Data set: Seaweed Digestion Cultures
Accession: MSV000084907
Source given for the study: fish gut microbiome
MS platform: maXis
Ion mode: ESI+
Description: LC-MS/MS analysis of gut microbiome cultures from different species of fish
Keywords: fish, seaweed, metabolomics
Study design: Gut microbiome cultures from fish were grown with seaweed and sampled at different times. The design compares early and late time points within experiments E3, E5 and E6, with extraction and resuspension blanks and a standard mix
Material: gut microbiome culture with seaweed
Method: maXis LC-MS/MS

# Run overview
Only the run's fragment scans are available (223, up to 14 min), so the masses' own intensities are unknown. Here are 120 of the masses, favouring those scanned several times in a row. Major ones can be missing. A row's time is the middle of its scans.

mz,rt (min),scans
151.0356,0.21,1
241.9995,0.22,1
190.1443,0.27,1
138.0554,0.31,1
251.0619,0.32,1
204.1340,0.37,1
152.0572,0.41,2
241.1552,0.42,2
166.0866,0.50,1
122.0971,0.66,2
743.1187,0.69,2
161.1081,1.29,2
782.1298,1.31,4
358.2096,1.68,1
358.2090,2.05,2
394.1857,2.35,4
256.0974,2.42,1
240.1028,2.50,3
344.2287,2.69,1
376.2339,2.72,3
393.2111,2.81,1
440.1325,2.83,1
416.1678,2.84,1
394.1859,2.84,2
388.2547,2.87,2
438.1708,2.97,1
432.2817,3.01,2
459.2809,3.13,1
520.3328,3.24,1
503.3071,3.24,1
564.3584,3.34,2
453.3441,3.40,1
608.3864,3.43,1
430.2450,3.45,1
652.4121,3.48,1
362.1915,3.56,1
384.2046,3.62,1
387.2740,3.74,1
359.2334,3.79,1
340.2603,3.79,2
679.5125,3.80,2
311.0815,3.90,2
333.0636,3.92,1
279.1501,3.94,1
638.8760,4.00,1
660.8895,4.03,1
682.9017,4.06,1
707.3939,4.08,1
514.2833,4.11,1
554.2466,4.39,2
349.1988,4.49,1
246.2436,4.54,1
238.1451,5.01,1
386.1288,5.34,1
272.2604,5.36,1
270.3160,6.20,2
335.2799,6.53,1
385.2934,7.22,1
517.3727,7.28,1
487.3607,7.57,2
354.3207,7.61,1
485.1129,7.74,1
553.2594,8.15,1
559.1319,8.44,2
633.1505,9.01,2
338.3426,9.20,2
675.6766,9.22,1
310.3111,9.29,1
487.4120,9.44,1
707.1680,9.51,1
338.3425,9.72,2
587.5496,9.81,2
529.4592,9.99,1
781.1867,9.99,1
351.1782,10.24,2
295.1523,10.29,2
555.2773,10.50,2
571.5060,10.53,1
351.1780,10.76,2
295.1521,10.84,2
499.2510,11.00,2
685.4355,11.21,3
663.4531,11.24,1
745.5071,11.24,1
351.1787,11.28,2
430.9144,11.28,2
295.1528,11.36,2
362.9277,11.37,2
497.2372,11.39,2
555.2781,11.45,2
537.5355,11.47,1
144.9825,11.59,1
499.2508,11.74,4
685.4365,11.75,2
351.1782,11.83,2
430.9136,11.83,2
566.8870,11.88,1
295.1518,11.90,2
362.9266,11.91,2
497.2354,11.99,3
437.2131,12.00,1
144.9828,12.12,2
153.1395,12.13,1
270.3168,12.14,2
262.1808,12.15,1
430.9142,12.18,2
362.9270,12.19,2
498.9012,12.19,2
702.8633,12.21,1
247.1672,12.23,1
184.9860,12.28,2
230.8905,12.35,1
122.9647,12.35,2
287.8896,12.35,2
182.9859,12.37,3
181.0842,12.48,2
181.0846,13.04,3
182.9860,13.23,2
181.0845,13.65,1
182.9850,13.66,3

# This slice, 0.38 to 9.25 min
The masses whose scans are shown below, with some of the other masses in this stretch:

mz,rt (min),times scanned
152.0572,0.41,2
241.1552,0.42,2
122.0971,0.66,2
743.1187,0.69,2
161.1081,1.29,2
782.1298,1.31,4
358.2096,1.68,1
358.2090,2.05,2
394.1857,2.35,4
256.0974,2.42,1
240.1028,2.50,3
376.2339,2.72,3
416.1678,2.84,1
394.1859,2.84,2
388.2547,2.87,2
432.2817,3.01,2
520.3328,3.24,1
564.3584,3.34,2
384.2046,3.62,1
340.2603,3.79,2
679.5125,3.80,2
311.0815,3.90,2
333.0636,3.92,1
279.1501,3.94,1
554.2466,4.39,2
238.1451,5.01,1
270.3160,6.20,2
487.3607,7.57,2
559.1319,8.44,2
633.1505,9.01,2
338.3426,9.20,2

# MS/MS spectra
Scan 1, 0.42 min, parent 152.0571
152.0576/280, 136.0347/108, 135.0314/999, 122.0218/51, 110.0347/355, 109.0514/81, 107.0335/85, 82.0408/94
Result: The ion is C5H6N5O+.
Peak assignments: 152.0576 C5H6N5O+ precursor; 135.0314 C5H3N4O+ (loss of NH3); 110.0347 C4H4N3O+ (loss of CH2N2); 109.0514 C4H5N4+ (loss of HNCO); 82.0408 C3H4N3+ (loss of C2H2N2O)

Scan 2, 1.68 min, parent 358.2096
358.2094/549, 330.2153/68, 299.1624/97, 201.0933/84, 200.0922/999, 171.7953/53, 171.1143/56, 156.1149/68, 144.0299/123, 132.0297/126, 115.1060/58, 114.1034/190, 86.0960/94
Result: [M+H]+ of C15H27N5O5; probably CC(C)CC(NC(=O)C1OC1C(=O)O)C(=O)NCCCCNC(=N)N or a near isomer. Likely class: Epoxides.
Peak assignments: 358.2094 C15H28N5O5+ precursor; 330.2153 C14H28N5O4+ (loss of CO); 299.1624 C14H23N2O5+ (loss of CH5N3); 200.0922 C9H14NO4+; 171.1143 C8H15N2O2+; 156.1149 C7H14N3O+; 132.0297 C4H6NO4+; 114.1034 C5H12N3+; 86.0960 C5H12N+

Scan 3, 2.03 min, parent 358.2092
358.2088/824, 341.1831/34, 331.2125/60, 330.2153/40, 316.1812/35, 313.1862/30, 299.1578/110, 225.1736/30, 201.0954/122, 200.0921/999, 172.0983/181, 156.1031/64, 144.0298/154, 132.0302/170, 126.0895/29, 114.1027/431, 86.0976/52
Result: Level 3: C15H27N5O5 | [M+H]+ | 3-[[(2S)-1-(4-carbamimidamidobutylamino)-4-methyl-1-oxopentan-2-yl]carbamoyl]oxirane-2-carboxylic acid or isomer | CC(C)CC(N=C(O)C1OC1C(=O)O)C(O)=NCCCCNC(=N)N.
Peak assignments: 358.2088 C15H28N5O5+ precursor; 341.1831 C15H25N4O5+ (loss of NH3); 330.2153 C14H28N5O4+ (loss of CO); 200.0921 C9H14NO4+; 172.0983 C8H14NO3+; 144.0298 C5H6NO4+; 114.1027 C5H12N3+; 86.0976 C5H12N+

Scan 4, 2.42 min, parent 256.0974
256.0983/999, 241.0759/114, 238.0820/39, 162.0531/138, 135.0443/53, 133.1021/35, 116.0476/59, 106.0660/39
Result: C15H14NO3+; most likely C15H13NO3 as [M+H]+. No structure assigned.
Candidates for C15H13NO3 [M+H]+, with the chance of each: 0.18 Oc1ccc(C2=NCCc3cc(O)c(O)cc32)cc1 (in silico); 0.04 3-(4-hydroxyphenyl)-2-methyl-2H-1,4-benzoxazin-7-ol, CC1Oc2cc(O)ccc2N=C1c1ccc(O)cc1; 0.78 other
Peak assignments: 256.0983 C15H14NO3+ precursor; 135.0443 C8H7O2+; 106.0660 C7H8N+

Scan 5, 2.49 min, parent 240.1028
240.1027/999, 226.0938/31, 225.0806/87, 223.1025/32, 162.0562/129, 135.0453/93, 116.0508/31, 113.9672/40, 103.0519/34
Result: C15H14NO2+; most likely C15H13NO2 as [M+H]+. No structure assigned.
Peak assignments: 240.1027 C15H14NO2+ precursor; 162.0562 C9H8NO2+ (loss of C6H6); 135.0453 C8H7O2+; 116.0508 C8H6N+

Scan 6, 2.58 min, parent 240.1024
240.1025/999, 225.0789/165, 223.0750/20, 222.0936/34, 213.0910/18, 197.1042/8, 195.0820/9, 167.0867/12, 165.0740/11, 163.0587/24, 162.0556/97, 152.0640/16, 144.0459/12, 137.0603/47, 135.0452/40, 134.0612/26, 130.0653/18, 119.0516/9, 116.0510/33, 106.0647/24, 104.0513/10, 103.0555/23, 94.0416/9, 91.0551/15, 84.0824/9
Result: [M+H]+ of C15H13NO2; best candidate, uncertain: 1-phenyl-3,4-dihydroisoquinoline-6,7-diol, Oc1cc2c(cc1O)C(c1ccccc1)=NCC2.
Candidates for C15H13NO2 [M+H]+, with the chance of each: 0.53 1-phenyl-3,4-dihydroisoquinoline-6,7-diol, Oc1cc2c(cc1O)C(c1ccccc1)=NCC2; 0.03 2-methyl-2-phenyl-1,4-benzoxazin-8-ol, CC1(c2ccccc2)C=Nc2cccc(O)c2O1; 0.44 other
Peak assignments: 240.1025 C15H14NO2+ precursor; 223.0750 C15H11O2+ (loss of NH3); 222.0936 C15H12NO+ (loss of H2O); 213.0910 C14H13O2+ (loss of HCN); 195.0820 C14H11O+ (loss of CH3NO); 167.0867 C13H11+ (loss of C2H3NO2); 162.0556 C9H8NO2+ (loss of C6H6); 144.0459 C9H6NO+ (loss of C6H8O); 137.0603 C8H9O2+; 135.0452 C8H7O2+; 134.0612 C8H8NO+; 130.0653 C9H8N+; 116.0510 C8H6N+; 106.0647 C7H8N+; 104.0513 C7H6N+; 103.0555 C8H7+; 91.0551 C7H7+

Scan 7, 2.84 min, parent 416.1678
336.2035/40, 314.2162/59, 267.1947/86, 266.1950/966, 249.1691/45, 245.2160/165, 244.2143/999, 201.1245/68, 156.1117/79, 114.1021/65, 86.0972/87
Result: Low-mass fragments fit 114.1021 C5H12N3+, 86.0972 C5H12N+. Candidate ion formulas, none certain: C18H30N3O4S2+ 0.14.

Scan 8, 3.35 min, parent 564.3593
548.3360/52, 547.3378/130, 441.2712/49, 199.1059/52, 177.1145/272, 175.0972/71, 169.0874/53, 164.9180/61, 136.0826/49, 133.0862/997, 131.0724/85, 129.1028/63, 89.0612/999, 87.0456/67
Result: C24H50O13, [M+NH4]+: dodecaethylene glycol or an isomer (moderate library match). OCCOCCOCCOCCOCCOCCOCCOCCOCCOCCOCCOCCO.
Peak assignments: 547.3378 C24H51O13+ (loss of NH3); 177.1145 C8H17O4+; 175.0972 C8H15O4+; 133.0862 C6H13O3+; 89.0612 C4H9O2+; 87.0456 C4H7O2+

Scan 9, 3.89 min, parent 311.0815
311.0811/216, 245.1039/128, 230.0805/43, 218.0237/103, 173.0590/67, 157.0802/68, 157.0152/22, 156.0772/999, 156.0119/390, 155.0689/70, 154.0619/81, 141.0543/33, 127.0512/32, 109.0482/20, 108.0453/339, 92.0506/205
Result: Likely Sulfadimethoxine, COc1cc(NS(=O)(=O)c2ccc(N)cc2)nc(OC)n1 (C12H14N4O4S, [M+H]+). Likely class: Benzene and substituted derivatives.
Candidates for C12H14N4O4S [M+H]+, with the chance of each: 0.79 Sulfadimethoxine, COc1cc(NS(=O)(=O)c2ccc(N)cc2)nc(OC)n1; 0.09 sulphamoprine, COc1cc(OC)nc(NS(=O)(=O)c2ccc(N)cc2)n1; 0.05 Sulfadoxine, COc1ncnc(NS(=O)(=O)c2ccc(N)cc2)c1OC; 0.07 other
Peak assignments: 311.0811 C12H15N4O4S+ precursor; 245.1039 C12H13N4O2+ (loss of H2O2S); 218.0237 C6H8N3O4S+ (*S(=O)(=O)Nc1cc(OC)nc(OC)n1); 156.0772 C6H10N3O2+ (*Nc1cc(OC)nc(OC)n1); 156.0119 C6H6NO2S+ (*S(=O)(=O)c1ccc(N)cc1); 154.0619 C6H8N3O2+ (*Nc1cc(OC)nc(OC)n1); 108.0453 C6H6NO+; 92.0506 C6H6N+ (*c1ccc(N)cc1)

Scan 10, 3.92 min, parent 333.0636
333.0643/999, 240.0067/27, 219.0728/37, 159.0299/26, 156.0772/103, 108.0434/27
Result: Elutes with scan 9, and together they fit one molecule, C12H14N4O4S, as [M+H]+ there and [M+Na]+ here. Likely Sulfadimethoxine, COc1cc(NS(=O)(=O)c2ccc(N)cc2)nc(OC)n1 (C12H14N4O4S, [M+Na]+). Likely class: Benzene and substituted derivatives. Another ion of the same compound would help confirm this.
Peak assignments: 333.0643 C12H14N4NaO4S+ precursor; 219.0728 C10H11N4S+; 156.0772 C6H10N3O2+ (*Nc1cc(OC)nc(OC)n1)

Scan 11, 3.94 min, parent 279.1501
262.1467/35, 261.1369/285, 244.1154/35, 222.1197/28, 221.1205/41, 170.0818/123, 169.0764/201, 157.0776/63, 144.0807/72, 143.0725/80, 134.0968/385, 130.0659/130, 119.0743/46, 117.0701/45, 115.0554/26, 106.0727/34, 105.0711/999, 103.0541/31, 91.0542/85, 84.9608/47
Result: Likely 1-(1H-indol-3-yl)-2-(2-phenylethylamino)ethanone, O=C(CNCCc1ccccc1)c1c[nH]c2ccccc12 (C18H18N2O, [M+H]+).
Candidates for C18H18N2O [M+H]+, with the chance of each: 0.72 1-(1H-indol-3-yl)-2-(2-phenylethylamino)ethanone, O=C(CNCCc1ccccc1)c1c[nH]c2ccccc12; 0.28 other
Peak assignments: 169.0764 C11H9N2+; 157.0776 C10H9N2+; 144.0807 C10H10N+; 134.0968 C9H12N+ (*CNCCc1ccccc1); 130.0659 C9H8N+ indolylmethyl (quinolinium); 117.0701 C9H9+; 105.0711 C8H9+ (*CCc1ccccc1); 91.0542 C7H7+ benzyl/tropylium

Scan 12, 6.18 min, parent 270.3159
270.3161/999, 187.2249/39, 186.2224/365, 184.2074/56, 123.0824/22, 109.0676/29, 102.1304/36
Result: The ion is C18H40N+.
Peak assignments: 270.3161 C18H40N+ precursor; 186.2224 C12H28N+ (loss of C6H12); 184.2074 C12H26N+ (loss of C6H14)

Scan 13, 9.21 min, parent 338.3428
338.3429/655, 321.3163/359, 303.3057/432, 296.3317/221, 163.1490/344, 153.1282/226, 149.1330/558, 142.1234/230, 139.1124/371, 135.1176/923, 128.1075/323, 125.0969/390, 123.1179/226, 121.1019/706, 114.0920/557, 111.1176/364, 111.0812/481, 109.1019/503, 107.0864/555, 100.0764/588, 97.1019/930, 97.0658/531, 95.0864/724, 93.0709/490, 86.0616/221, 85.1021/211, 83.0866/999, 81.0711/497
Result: The ion is C22H44NO+. Likely class: Fatty Acyls.
Peak assignments: 338.3429 C22H44NO+ precursor; 321.3163 C22H41O+ (loss of NH3); 303.3057 C22H39+ (loss of H2O + NH3); 296.3317 C20H42N+ (loss of C2H2O); 163.1490 C12H19+; 153.1282 C10H17O+; 149.1330 C11H17+; 142.1234 C8H16NO+; 139.1124 C9H15O+; 135.1176 C10H15+; 128.1075 C7H14NO+; 125.0969 C8H13O+; 123.1179 C9H15+; 121.1019 C9H13+; 114.0920 C6H12NO+; 111.1176 C8H15+; 111.0812 C7H11O+; 109.1019 C8H13+; 107.0864 C8H11+; 100.0764 C5H10NO+; 97.1019 C7H13+; 97.0658 C6H9O+; 95.0864 C7H11+; 93.0709 C7H9+; 86.0616 C4H8NO+; 85.1021 C6H13+; 83.0866 C6H11+; 81.0711 C6H9+

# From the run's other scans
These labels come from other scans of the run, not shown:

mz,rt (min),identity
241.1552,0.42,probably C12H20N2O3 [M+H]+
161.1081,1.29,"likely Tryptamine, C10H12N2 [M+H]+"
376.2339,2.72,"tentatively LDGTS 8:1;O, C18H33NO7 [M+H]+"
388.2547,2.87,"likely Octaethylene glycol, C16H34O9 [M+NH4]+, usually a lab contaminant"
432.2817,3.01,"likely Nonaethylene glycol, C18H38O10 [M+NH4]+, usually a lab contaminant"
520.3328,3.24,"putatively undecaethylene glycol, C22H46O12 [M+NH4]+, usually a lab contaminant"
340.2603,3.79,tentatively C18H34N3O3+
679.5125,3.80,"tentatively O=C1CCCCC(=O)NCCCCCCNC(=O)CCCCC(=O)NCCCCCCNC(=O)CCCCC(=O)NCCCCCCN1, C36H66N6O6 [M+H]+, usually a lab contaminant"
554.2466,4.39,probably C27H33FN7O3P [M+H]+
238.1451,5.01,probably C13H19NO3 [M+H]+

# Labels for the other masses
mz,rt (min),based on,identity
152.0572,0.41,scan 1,C5H6N5O+
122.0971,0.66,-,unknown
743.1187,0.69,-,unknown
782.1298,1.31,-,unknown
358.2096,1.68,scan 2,"likely CC(C)CC(NC(=O)C1OC1C(=O)O)C(=O)NCCCCNC(=N)N or an isomer, C15H27N5O5 [M+H]+, usually a lab contaminant"
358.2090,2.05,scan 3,"tentatively 3-[[(2S)-1-(4-carbamimidamidobutylamino)-4-methyl-1-oxopentan-2-yl]carbamoyl]oxirane-2-carboxylic acid or an isomer, C15H27N5O5 [M+H]+, usually a lab contaminant"
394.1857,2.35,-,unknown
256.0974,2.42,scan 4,probably C15H13NO3 [M+H]+
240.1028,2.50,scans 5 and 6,"tentatively 1-phenyl-3,4-dihydroisoquinoline-6,7-diol, C15H13NO2 [M+H]+"
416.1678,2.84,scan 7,unknown
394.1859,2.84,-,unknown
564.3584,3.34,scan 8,"tentatively dodecaethylene glycol or an isomer, C24H50O13 [M+NH4]+, usually a lab contaminant"
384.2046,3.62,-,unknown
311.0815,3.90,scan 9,"likely Sulfadimethoxine, C12H14N4O4S [M+H]+, often an added standard"
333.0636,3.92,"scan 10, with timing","probably [M+Na]+ of the molecule that gives 311.0815 (likely Sulfadimethoxine), often an added standard"
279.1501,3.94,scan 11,"likely 1-(1H-indol-3-yl)-2-(2-phenylethylamino)ethanone, C18H18N2O [M+H]+"
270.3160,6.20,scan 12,C18H40N+
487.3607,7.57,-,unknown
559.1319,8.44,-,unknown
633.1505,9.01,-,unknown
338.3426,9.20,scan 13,C22H44NO+

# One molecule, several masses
- At 3.90 min, 2 masses probably come from one molecule, likely Sulfadimethoxine (C12H14N4O4S), often an added standard: 311.0815 [M+H]+ and 333.0636 [M+Na]+.